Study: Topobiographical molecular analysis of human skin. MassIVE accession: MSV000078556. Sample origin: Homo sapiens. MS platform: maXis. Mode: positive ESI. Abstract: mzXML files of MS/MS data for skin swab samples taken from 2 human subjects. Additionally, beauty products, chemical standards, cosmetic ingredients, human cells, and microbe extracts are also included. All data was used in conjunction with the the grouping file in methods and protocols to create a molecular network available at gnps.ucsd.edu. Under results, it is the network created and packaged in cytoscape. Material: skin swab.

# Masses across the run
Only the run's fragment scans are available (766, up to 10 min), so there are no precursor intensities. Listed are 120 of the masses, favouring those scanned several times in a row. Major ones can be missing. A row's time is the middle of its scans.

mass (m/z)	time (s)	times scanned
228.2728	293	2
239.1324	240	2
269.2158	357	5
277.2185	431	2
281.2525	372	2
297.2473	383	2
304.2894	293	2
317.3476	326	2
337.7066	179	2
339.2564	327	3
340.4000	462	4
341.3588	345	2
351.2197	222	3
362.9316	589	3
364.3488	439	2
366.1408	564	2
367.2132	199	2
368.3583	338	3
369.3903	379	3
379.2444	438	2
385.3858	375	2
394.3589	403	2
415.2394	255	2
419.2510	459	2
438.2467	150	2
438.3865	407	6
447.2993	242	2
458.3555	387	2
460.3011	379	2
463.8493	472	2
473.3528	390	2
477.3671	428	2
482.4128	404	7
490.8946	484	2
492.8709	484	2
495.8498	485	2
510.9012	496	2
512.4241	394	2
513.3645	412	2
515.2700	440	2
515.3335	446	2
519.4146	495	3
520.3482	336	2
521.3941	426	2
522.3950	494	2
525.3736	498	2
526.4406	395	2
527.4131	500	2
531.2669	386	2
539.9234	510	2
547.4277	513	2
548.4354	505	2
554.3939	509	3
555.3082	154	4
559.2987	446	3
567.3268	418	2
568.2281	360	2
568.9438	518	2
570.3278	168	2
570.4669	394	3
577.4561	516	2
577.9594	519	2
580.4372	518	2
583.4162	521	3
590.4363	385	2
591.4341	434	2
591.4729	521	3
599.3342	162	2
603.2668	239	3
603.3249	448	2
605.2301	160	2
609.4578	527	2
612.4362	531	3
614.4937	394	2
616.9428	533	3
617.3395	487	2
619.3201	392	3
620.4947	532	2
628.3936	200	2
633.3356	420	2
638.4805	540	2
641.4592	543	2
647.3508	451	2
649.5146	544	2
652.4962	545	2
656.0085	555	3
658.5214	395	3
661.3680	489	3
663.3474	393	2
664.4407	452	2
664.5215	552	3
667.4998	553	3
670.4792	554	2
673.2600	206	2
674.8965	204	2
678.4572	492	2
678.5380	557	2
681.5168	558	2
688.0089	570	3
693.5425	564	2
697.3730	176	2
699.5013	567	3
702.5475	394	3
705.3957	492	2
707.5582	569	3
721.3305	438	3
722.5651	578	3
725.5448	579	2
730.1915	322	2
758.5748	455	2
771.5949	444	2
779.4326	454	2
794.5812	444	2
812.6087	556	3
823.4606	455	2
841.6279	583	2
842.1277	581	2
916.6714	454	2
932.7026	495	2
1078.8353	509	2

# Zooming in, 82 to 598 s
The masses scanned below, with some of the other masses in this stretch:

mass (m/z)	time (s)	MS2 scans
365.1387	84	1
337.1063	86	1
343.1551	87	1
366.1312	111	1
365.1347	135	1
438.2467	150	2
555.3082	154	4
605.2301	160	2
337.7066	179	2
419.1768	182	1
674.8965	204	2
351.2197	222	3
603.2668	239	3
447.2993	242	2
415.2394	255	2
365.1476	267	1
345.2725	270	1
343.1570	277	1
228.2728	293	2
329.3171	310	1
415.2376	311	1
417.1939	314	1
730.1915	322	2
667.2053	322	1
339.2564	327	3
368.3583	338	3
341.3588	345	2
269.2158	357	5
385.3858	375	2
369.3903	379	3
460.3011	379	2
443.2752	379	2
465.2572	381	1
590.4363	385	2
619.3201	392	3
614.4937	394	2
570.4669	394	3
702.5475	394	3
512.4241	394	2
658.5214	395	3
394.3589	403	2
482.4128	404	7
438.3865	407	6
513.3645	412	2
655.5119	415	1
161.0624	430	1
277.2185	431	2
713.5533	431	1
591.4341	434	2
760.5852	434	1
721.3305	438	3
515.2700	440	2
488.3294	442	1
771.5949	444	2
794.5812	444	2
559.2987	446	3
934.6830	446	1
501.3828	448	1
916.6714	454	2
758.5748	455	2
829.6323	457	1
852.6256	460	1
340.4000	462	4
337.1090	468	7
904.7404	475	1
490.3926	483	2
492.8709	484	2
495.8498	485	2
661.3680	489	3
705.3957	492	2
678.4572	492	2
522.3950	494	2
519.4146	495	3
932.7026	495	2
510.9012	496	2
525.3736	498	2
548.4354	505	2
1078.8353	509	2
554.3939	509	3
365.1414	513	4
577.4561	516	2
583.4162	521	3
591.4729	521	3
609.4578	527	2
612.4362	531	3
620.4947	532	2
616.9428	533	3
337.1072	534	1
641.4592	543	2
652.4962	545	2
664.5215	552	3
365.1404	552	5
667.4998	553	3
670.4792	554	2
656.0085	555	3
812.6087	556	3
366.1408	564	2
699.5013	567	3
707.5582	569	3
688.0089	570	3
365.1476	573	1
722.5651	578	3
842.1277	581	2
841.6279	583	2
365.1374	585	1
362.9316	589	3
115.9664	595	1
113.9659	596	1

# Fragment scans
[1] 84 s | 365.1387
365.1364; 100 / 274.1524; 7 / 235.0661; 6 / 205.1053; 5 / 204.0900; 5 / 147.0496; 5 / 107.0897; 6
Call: [M+Na]+ of C20H22O5; a weak lead is Di(propylene glycol) dibenzoate, CC(COCC(C)OC(=O)c1ccccc1)OC(=O)c1ccccc1 or something close to it. Another ion of the same compound would help confirm this.
Annotated peaks: 365.1364 C20H22NaO5+ precursor; 205.1053 C9H17O5+ loss of C11H5Na

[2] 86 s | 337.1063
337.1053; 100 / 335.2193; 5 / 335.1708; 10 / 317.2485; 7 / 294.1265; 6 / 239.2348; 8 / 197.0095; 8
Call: Ion formula probably C18H18NaO5+. Another ion of the same compound would help confirm this.

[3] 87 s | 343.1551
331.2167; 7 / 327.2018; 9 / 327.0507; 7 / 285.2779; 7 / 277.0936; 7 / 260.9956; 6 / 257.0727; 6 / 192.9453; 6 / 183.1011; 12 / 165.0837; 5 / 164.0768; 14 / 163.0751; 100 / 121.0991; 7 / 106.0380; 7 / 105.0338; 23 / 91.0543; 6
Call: Tentatively Di(propylene glycol) dibenzoate, CC(COCC(C)OC(=O)c1ccccc1)OC(=O)c1ccccc1 (C20H22O5, [M+H]+). This scan alone may not settle the call.
Annotated peaks: 183.1011 C10H15O3+ loss of C10H8O2; 163.0751 C10H11O2+ loss of C10H12O3; 121.0991 C9H13+; 105.0338 C7H5O+; 91.0543 C7H7+
Chance of each structure for C20H22O5 [M+H]+: Di(propylene glycol) dibenzoate, CC(COCC(C)OC(=O)c1ccccc1)OC(=O)c1ccccc1 (52%); 2-(2-benzoyloxypropoxy)propyl benzoate, CC(COC(=O)c1ccccc1)OCC(C)OC(=O)c1ccccc1 (16%); 3-(3-benzoyloxypropoxy)propyl benzoate, O=C(OCCCOCCCOC(=O)c1ccccc1)c1ccccc1 (5%); 2-(1-benzoyloxypropan-2-yloxy)propyl benzoate, CC(COC(=O)c1ccccc1)OC(C)COC(=O)c1ccccc1 (5%); none of these (22%)

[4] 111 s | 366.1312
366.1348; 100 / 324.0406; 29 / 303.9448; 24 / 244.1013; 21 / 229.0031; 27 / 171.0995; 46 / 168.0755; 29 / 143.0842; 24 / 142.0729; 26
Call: Ion formula probably C19H21NNaO5+. Another ion of the same compound would help confirm this.

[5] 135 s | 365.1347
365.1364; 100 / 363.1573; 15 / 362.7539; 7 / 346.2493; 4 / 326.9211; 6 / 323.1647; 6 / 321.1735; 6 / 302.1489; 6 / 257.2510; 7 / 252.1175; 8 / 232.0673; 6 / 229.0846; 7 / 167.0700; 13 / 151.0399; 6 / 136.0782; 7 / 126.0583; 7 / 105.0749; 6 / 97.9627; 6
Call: Ion formula C20H22NaO5+; adduct and structure open. Another ion of the same compound would help confirm this.

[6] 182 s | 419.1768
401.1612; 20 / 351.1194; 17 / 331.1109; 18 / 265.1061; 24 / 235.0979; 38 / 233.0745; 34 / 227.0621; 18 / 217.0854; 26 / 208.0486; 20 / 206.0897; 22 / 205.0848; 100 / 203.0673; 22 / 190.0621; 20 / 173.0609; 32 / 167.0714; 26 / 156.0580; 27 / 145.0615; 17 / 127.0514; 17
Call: Likely metal adduct ion.

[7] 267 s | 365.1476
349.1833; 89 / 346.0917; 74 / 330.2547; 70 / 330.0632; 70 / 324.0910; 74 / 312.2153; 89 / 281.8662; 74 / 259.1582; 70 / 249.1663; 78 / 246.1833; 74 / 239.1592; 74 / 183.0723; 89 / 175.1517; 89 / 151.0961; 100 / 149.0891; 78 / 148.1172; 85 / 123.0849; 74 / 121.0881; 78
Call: Ion formula probably C19H22N2NaO4+. Another ion of the same compound would help confirm this.

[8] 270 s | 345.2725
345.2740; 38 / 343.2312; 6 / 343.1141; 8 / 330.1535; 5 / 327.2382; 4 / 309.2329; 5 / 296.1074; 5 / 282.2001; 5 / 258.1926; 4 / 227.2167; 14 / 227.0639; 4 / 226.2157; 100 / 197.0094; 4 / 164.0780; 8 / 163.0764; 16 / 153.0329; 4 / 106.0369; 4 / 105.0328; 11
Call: [M+H]+ of C18H36N2O4; a weak lead is CCCCCCCCCCCC(=O)NCCN(CCO)CC(=O)O or something close to it. This scan alone may not settle the call.
Annotated peaks: 345.2740 C18H37N2O4+ precursor; 226.2157 C14H28NO+ loss of C4H9NO3; 105.0328 C7H5O+

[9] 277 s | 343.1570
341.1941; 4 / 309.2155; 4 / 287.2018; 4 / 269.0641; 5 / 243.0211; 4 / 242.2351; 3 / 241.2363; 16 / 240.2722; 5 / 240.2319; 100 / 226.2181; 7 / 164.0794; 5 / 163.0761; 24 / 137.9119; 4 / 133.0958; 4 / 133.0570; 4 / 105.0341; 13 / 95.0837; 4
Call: Ion formula probably C20H23O5+. Much of the strong signal is not assigned to this ion.

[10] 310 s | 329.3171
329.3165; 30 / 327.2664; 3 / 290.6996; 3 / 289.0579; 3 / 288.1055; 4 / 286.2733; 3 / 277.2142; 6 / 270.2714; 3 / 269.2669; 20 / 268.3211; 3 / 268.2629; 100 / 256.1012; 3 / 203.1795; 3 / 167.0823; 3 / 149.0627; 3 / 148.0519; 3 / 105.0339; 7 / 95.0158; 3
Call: C19H41N2O2+; most likely C19H40N2O2 as [M+H]+. No structure assigned. This scan alone may not settle the call.
Annotated peaks: 329.3165 C19H41N2O2+ precursor; 268.2629 C17H34NO+ loss of C2H7NO
Chance of each structure for C19H40N2O2 [M+H]+: N,N-dimethyl-3-(tetradecanoylamino)propan-1-amine oxide, CCCCCCCCCCCCCC(=O)NCCC[N+](C)(C)[O-] (39%); none of these (61%)

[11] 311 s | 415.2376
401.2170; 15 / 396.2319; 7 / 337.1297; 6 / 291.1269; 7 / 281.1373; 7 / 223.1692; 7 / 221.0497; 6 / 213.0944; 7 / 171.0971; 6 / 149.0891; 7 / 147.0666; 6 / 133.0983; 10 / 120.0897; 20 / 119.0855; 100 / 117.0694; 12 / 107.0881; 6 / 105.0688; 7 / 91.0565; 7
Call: Ion formula probably C27H31N2O2+. This scan alone may not settle the call.
Annotated peaks: 401.2170 C26H29N2O2+ loss of CH2; 223.1692 C14H23O2+ loss of C13H8N2; 119.0855 C9H11+; 117.0694 C9H9+; 105.0688 C8H9+

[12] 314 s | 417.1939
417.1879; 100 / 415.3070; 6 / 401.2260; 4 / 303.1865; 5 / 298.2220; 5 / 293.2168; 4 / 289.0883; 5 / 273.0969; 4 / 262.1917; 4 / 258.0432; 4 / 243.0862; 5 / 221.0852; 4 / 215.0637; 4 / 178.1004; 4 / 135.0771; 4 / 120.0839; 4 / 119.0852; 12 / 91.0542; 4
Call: Ion formula probably C23H29O7+. This scan alone may not settle the call.

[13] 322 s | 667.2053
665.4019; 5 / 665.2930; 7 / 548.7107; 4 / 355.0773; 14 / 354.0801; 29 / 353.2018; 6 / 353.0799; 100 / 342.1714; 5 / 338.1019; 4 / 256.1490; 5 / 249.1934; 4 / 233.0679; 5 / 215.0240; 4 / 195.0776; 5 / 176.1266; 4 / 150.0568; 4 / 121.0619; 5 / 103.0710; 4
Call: Ion formula probably C32H36NaO14+. This scan alone may not settle the call.
Annotated peaks: 121.0619 C6H10NaO+

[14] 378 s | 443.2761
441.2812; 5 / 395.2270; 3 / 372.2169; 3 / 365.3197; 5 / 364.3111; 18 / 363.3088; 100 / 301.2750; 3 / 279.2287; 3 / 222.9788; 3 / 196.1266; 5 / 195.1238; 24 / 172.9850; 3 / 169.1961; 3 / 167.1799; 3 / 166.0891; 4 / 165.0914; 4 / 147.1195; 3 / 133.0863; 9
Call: [M+H]+ of C20H43O8P; a weak lead is CCCCCCCCCCCCOCCOCCOCCOCCOP(=O)(O)O or something close to it. Class: Organic phosphoric acids and derivatives.
Annotated peaks: 363.3088 C20H43O5+ loss of HPO3; 195.1238 C8H19O5+; 165.0914 C10H13O2+; 133.0863 C6H13O3+

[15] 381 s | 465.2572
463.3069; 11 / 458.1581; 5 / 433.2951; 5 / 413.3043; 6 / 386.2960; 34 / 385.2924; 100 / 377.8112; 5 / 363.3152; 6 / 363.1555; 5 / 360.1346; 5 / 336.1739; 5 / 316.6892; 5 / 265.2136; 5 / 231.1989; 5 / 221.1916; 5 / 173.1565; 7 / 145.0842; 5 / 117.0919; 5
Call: Comes out with scan 14, and the two masses fit one molecule, C20H43O8P, as [M+H]+ there and [M+Na]+ here. [M+Na]+ of C20H43O8P; a weak lead is CCCCCCCCCCCCOCCOCCOCCOCCOP(=O)(O)O or something close to it. Another ion of the same compound would help confirm this.
Annotated peaks: 385.2924 C20H42NaO5+ loss of HPO3; 363.1555 C14H29NaO7P+ loss of C6H14O; 145.0842 C7H13O3+; 117.0919 C6H13O2+

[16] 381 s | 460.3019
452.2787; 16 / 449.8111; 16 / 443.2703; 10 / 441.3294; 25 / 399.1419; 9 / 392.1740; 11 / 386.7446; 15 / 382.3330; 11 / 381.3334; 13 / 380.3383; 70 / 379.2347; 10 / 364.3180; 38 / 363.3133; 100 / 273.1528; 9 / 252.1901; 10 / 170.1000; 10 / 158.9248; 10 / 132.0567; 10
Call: Comes out with scan 14, and together they fit one molecule, C20H43O8P, as [M+H]+ there and [M+NH4]+ here. The ion is then C20H47NO8P+.

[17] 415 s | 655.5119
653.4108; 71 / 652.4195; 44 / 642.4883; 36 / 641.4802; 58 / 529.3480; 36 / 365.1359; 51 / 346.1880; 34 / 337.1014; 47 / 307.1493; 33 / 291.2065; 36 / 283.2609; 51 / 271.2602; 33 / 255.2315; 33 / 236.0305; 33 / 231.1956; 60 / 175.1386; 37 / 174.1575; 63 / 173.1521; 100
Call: Ion formula probably C36H72NaO8+. This scan alone may not settle the call. Much of the strong signal is not assigned to this ion.

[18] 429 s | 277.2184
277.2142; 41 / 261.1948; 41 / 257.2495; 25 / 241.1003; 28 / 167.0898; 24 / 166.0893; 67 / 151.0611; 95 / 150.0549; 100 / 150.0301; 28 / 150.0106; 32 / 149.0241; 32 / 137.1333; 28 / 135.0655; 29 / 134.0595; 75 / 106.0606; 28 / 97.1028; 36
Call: Ion formula probably C18H29O2+. This scan alone may not settle the call. Much of the strong signal is not assigned to this ion.

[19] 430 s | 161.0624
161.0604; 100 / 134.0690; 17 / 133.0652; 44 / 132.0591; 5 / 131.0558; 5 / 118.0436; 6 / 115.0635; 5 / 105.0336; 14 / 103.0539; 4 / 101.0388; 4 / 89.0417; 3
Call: C10H9O2+; most likely C10H8O2 as [M+H]+. No structure assigned.
Annotated peaks: 161.0604 C10H9O2+ precursor; 133.0652 C9H9O+ loss of CO; 105.0336 C7H5O+ loss of C3H4O; 103.0539 C8H7+ loss of C2H2O2; 101.0388 C8H5+ loss of C2H4O2
Chance of each structure for C10H8O2 [M+H]+: 4-Methylcoumarin, Cc1cc(=O)oc2ccccc12 (27%); 6-methylcyclopenta[c]pyran-7-carbaldehyde, Cc1cc2ccocc-2c1C=O (4%); none of these (69%)

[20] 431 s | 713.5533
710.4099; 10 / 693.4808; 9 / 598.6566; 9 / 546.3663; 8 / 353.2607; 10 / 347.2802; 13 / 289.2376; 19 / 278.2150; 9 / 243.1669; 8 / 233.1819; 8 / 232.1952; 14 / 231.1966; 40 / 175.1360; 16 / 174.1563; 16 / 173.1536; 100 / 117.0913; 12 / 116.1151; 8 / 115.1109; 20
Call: Ion formula probably C36H77N2O11+. Another ion of the same compound would help confirm this.
Annotated peaks: 289.2376 C16H33O4+; 243.1669 C12H23N2O3+; 233.1819 C11H25N2O3+; 173.1536 C10H21O2+; 117.0913 C6H13O2+; 115.1109 C7H15O+

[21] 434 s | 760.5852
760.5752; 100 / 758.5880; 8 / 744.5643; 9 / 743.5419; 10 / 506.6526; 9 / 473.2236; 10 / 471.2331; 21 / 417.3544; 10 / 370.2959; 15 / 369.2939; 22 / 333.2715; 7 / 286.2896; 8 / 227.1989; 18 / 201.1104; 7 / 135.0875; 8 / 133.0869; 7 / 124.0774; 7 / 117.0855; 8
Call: Ion formula probably C42H83NO8P+.
Annotated peaks: 760.5752 C42H83NO8P+ precursor; 417.3544 C24H49O5+; 370.2959 C21H40NO4+; 227.1989 C14H27O2+; 201.1104 C10H17O4+

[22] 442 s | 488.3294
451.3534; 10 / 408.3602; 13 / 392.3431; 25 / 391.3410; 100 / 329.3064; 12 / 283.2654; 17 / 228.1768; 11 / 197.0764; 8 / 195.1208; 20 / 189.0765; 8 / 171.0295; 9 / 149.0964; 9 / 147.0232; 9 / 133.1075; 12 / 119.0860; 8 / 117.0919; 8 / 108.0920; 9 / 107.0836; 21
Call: C22H50NO8S+; most likely C22H46O8S as [M+NH4]+. No structure assigned. This scan alone may not settle the call.
Annotated peaks: 391.3410 C22H47O5+ loss of H3NO3S; 329.3064 C20H41O3+; 228.1768 C13H26NS+; 189.0765 C8H13O5+; 149.0964 C10H13O+; 119.0860 C9H11+; 117.0919 C6H13O2+; 107.0836 C8H11+
Chance of each structure for C22H46O8S [M+NH4]+: CCCCCCCCCCCCCCOCCOCCOCCOCCOS(=O)(=O)O (39%); none of these (61%)

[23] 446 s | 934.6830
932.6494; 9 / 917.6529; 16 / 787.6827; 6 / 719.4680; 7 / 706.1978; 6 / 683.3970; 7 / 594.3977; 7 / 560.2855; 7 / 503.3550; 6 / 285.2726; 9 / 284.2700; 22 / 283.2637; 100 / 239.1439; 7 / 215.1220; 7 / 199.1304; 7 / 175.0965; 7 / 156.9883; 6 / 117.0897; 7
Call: Ion formula probably C50H97NO12P+. This scan alone may not settle the call.
Annotated peaks: 917.6529 C50H94O12P+ loss of NH3; 787.6827 C47H96O6P+ loss of C3HNO6; 560.2855 C23H47NO12P+; 283.2637 C18H35O2+; 239.1439 C17H19O+; 199.1304 C11H19O3+; 175.0965 C8H15O4+; 156.9883 C2H6O6P+; 117.0897 C6H13O2+
Chance of each structure for C50H93O12P [M+NH4]+: CCCCCCCC=CCCCCCCCCCCC=CCCCCC(=O)OC(COC(=O)CCCCC=CCCCCCCCCC)COP(=O)(O)OC(CO)C(O)C(O)CO (9%); CCCCCCCC=CCCCCCCCCCCC=CCCCCC(=O)OCC(COP(=O)(O)OC(CO)C(O)C(O)CO)OC(=O)CCCCC=CCCCCCCCCC (4%); none of these (87%)

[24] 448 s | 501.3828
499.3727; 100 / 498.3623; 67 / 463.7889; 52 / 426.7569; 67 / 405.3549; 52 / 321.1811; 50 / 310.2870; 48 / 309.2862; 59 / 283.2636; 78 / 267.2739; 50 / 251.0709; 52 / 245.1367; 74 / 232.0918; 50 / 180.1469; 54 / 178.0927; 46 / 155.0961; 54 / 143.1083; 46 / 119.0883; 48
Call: Ion formula probably C32H51O4+. What was isolated is the M+2 isotope of that ion.

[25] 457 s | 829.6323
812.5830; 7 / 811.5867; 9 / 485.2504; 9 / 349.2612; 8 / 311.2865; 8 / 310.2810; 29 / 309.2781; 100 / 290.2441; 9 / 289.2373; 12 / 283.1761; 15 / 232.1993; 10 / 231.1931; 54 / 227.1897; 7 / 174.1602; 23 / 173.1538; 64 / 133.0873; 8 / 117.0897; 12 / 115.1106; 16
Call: C43H89O14+; most likely C43H88O14 as [M+H]+. No structure assigned. This scan alone may not settle the call.
Annotated peaks: 309.2781 C20H37O2+; 289.2373 C16H33O4+; 283.1761 C12H27O7+; 231.1931 C13H27O3+; 173.1538 C10H21O2+; 117.0897 C6H13O2+; 115.1106 C7H15O+
Chance of each structure for C43H88O14 [M+H]+: CCCCOC(C)COC(C)COC(C)COC(C)COC(C)COC(C)COC(C)COC(C)COC(C)COC(C)COC(C)COC(C)COC(C)CO (13%); CCCCOCC(C)OCC(C)OCC(C)OCC(C)OCC(C)OCC(C)OCC(C)OCC(C)OCC(C)OCC(C)OCC(C)OCC(C)OCC(C)O (in silico) (6%); CCCCOCCCOCCCOCCCOCCCOCCCOCCCOCCCOCCCOCCCOCCCOCCCOCCCOCCCO (4%); none of these (77%)

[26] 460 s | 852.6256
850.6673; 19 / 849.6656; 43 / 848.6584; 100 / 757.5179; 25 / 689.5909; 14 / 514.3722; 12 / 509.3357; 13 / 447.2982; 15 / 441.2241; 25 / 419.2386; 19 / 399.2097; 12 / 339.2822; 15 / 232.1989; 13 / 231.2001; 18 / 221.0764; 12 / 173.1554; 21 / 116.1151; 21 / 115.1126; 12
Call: Ion formula probably C50H87NNaO8+. Another ion of the same compound would help confirm this.

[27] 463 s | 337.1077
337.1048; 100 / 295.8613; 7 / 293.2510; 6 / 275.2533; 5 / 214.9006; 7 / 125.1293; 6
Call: Ion formula probably C18H18NaO5+. Another ion of the same compound would help confirm this.

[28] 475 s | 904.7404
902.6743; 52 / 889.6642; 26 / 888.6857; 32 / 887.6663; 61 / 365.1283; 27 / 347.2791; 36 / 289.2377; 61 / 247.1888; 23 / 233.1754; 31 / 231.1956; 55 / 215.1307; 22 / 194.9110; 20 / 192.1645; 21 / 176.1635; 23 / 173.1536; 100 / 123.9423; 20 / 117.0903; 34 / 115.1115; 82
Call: Ion formula probably C58H98NO6+.
Annotated peaks: 347.2791 C19H39O5+; 289.2377 C16H33O4+; 247.1888 C13H27O4+; 233.1754 C12H25O4+; 231.1956 C13H27O3+; 176.1635 C9H22NO2+; 173.1536 C10H21O2+; 117.0903 C6H13O2+; 115.1115 C7H15O+

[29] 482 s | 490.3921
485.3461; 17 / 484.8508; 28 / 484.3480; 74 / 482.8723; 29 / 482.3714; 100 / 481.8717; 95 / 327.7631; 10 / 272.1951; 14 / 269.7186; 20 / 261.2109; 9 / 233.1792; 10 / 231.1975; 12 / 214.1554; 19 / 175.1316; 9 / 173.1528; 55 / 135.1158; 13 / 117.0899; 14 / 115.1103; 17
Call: Ion formula probably C30H52NO4+. This scan alone may not settle the call. Much of the strong signal is not assigned to this ion.

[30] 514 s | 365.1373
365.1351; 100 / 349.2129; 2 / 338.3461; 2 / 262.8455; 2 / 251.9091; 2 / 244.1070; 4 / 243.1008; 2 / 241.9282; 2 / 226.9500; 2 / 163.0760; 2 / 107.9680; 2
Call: Ion formula C20H22NaO5+; adduct and structure open. Another ion of the same compound would help confirm this.

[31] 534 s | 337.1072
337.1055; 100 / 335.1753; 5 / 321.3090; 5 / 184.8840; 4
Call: Ion formula probably C20H17O5+.

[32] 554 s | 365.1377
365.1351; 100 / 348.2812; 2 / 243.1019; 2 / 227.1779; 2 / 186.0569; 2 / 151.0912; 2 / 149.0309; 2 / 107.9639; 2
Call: Ion formula probably C20H22NaO5+. This scan alone may not settle the call.

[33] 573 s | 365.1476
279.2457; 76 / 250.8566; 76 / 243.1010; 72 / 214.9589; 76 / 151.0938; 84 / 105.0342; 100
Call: Ion formula probably C19H22N2NaO4+. Another ion of the same compound would help confirm this.
Annotated peaks: 243.1010 C15H15O3+ loss of C4H7N2NaO; 151.0938 C6H15O4+; 105.0342 C7H5O+

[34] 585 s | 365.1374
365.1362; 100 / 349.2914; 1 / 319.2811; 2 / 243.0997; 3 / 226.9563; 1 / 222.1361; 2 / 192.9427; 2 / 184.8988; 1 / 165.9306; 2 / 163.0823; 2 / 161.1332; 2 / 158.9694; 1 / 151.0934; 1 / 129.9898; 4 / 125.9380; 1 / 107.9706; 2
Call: Ion formula probably C20H22NaO5+. Another ion of the same compound would help confirm this.

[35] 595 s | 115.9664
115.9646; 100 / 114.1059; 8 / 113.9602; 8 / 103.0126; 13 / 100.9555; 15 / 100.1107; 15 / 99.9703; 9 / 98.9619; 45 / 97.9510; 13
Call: Likely inorganic or metal-containing ion.

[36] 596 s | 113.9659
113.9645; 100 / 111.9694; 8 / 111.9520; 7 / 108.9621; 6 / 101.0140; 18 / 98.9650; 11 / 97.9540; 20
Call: Likely inorganic or metal-containing ion. This scan alone may not settle the call.

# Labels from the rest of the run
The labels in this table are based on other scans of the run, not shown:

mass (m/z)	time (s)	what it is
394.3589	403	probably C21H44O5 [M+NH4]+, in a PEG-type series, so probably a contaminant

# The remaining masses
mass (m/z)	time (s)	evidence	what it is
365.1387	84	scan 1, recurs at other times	tentatively Di(propylene glycol) dibenzoate or an isomer, C20H22O5 [M+Na]+, usually a lab contaminant (perhaps background, or a peak's tail)
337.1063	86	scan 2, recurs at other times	tentatively C18H18NaO5+ (perhaps background, or a peak's tail)
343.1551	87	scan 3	tentatively Di(propylene glycol) dibenzoate, C20H22O5 [M+H]+, usually a lab contaminant
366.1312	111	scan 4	tentatively C19H21NNaO5+
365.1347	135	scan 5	probably C20H22NaO5+
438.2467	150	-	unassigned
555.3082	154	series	likely an ethoxylated polymer, one of a series with steps of C2H4O
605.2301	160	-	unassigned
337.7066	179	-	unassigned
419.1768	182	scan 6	probably a metal adduct ion
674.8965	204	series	likely an ethoxylated polymer, one of a series with steps of C2H4O
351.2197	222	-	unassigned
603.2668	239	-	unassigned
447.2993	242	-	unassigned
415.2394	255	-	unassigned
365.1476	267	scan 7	tentatively C19H22N2NaO4+
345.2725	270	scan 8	tentatively CCCCCCCCCCCC(=O)NCCN(CCO)CC(=O)O or an isomer, C18H36N2O4 [M+H]+, usually a lab contaminant
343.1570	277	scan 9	tentatively C20H23O5+ (the spectrum may be mixed)
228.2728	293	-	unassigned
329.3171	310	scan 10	probably C19H40N2O2 [M+H]+
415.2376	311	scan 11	tentatively C27H31N2O2+
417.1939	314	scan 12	tentatively C23H29O7+
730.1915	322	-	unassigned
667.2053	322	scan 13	tentatively C32H36NaO14+
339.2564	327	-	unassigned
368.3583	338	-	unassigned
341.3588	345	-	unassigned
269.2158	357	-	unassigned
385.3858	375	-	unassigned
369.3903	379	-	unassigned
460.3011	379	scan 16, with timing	probably [M+NH4]+ of the molecule that gives 443.2752 (tentatively CCCCCCCCCCCCOCCOCCOCCOCCOP(=O)(O)O or an isomer), usually a lab contaminant
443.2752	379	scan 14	tentatively CCCCCCCCCCCCOCCOCCOCCOCCOP(=O)(O)O or an isomer, C20H43O8P [M+H]+, usually a lab contaminant
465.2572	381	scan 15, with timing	probably [M+Na]+ of the molecule that gives 443.2752 (tentatively CCCCCCCCCCCCOCCOCCOCCOCCOP(=O)(O)O or an isomer), usually a lab contaminant
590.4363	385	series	likely an ethoxylated polymer, one of a series with steps of C2H4O
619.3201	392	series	likely an ethoxylated polymer, one of a series with steps of C2H4O
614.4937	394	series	likely an ethoxylated polymer, one of a series with steps of C2H4O
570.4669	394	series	likely an ethoxylated polymer, one of a series with steps of C2H4O
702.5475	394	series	likely an ethoxylated polymer, one of a series with steps of C2H4O
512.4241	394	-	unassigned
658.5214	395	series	likely an ethoxylated polymer, one of a series with steps of C2H4O
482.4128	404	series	likely an ethoxylated polymer, one of a series with steps of C2H4O
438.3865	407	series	likely an ethoxylated polymer, one of a series with steps of C2H4O
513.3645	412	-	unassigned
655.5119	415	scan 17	tentatively C36H72NaO8+ (the spectrum may be mixed)
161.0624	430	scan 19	probably C10H8O2 [M+H]+
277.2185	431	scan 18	tentatively C18H29O2+ (the spectrum may be mixed)
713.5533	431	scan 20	tentatively C36H77N2O11+
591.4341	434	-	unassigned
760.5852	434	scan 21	tentatively C42H83NO8P+
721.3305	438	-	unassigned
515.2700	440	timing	probably [M+2Na-H]+ of the molecule that gives 488.3294 (C22H46O8S)
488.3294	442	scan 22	probably C22H46O8S [M+NH4]+
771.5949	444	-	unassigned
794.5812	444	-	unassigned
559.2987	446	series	likely an ethoxylated polymer, one of a series with steps of C2H4O
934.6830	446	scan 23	tentatively C50H97NO12P+
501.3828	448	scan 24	perhaps an isotope peak of C32H51O4+
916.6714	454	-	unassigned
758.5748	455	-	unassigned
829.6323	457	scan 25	probably C43H88O14 [M+H]+
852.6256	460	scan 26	tentatively C50H87NNaO8+
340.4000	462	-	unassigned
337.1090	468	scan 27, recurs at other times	tentatively C18H18NaO5+ (perhaps background, or a peak's tail)
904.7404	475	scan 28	tentatively C58H98NO6+
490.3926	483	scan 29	tentatively C30H52NO4+ (the spectrum may be mixed)
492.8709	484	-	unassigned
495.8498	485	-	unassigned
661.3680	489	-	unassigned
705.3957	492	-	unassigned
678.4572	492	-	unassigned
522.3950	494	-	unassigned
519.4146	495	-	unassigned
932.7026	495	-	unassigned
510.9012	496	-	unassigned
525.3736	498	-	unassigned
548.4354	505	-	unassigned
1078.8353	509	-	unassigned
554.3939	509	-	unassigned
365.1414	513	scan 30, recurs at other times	probably C20H22NaO5+ (perhaps background, or a peak's tail)
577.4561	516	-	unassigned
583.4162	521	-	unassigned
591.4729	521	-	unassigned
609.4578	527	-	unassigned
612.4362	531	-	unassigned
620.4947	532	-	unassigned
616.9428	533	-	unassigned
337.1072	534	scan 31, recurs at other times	tentatively C20H17O5+ (perhaps background, or a peak's tail)
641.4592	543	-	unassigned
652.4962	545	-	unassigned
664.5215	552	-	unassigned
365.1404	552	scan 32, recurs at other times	tentatively C20H22NaO5+ (perhaps background, or a peak's tail)
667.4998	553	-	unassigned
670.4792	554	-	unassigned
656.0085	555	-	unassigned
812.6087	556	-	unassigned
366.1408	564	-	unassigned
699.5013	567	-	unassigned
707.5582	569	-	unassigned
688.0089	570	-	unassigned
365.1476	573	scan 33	tentatively C19H22N2NaO4+
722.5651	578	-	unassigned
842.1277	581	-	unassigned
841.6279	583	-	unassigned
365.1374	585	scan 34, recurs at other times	tentatively C20H22NaO5+ (perhaps background, or a peak's tail)
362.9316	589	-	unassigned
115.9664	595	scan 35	probably an inorganic or metal-containing ion
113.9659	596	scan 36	probably an inorganic or metal-containing ion

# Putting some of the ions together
- At 379 s, 3 masses probably come from one molecule, tentatively CCCCCCCCCCCCOCCOCCOCCOCCOP(=O)(O)O or an isomer (C20H43O8P), usually a lab contaminant: 443.2752 [M+H]+, 465.2572 [M+Na]+ and 460.3011 [M+NH4]+.
- At 442 s, 2 masses probably come from one molecule, C22H46O8S: 488.3294 [M+NH4]+ and 515.2700 [M+2Na-H]+.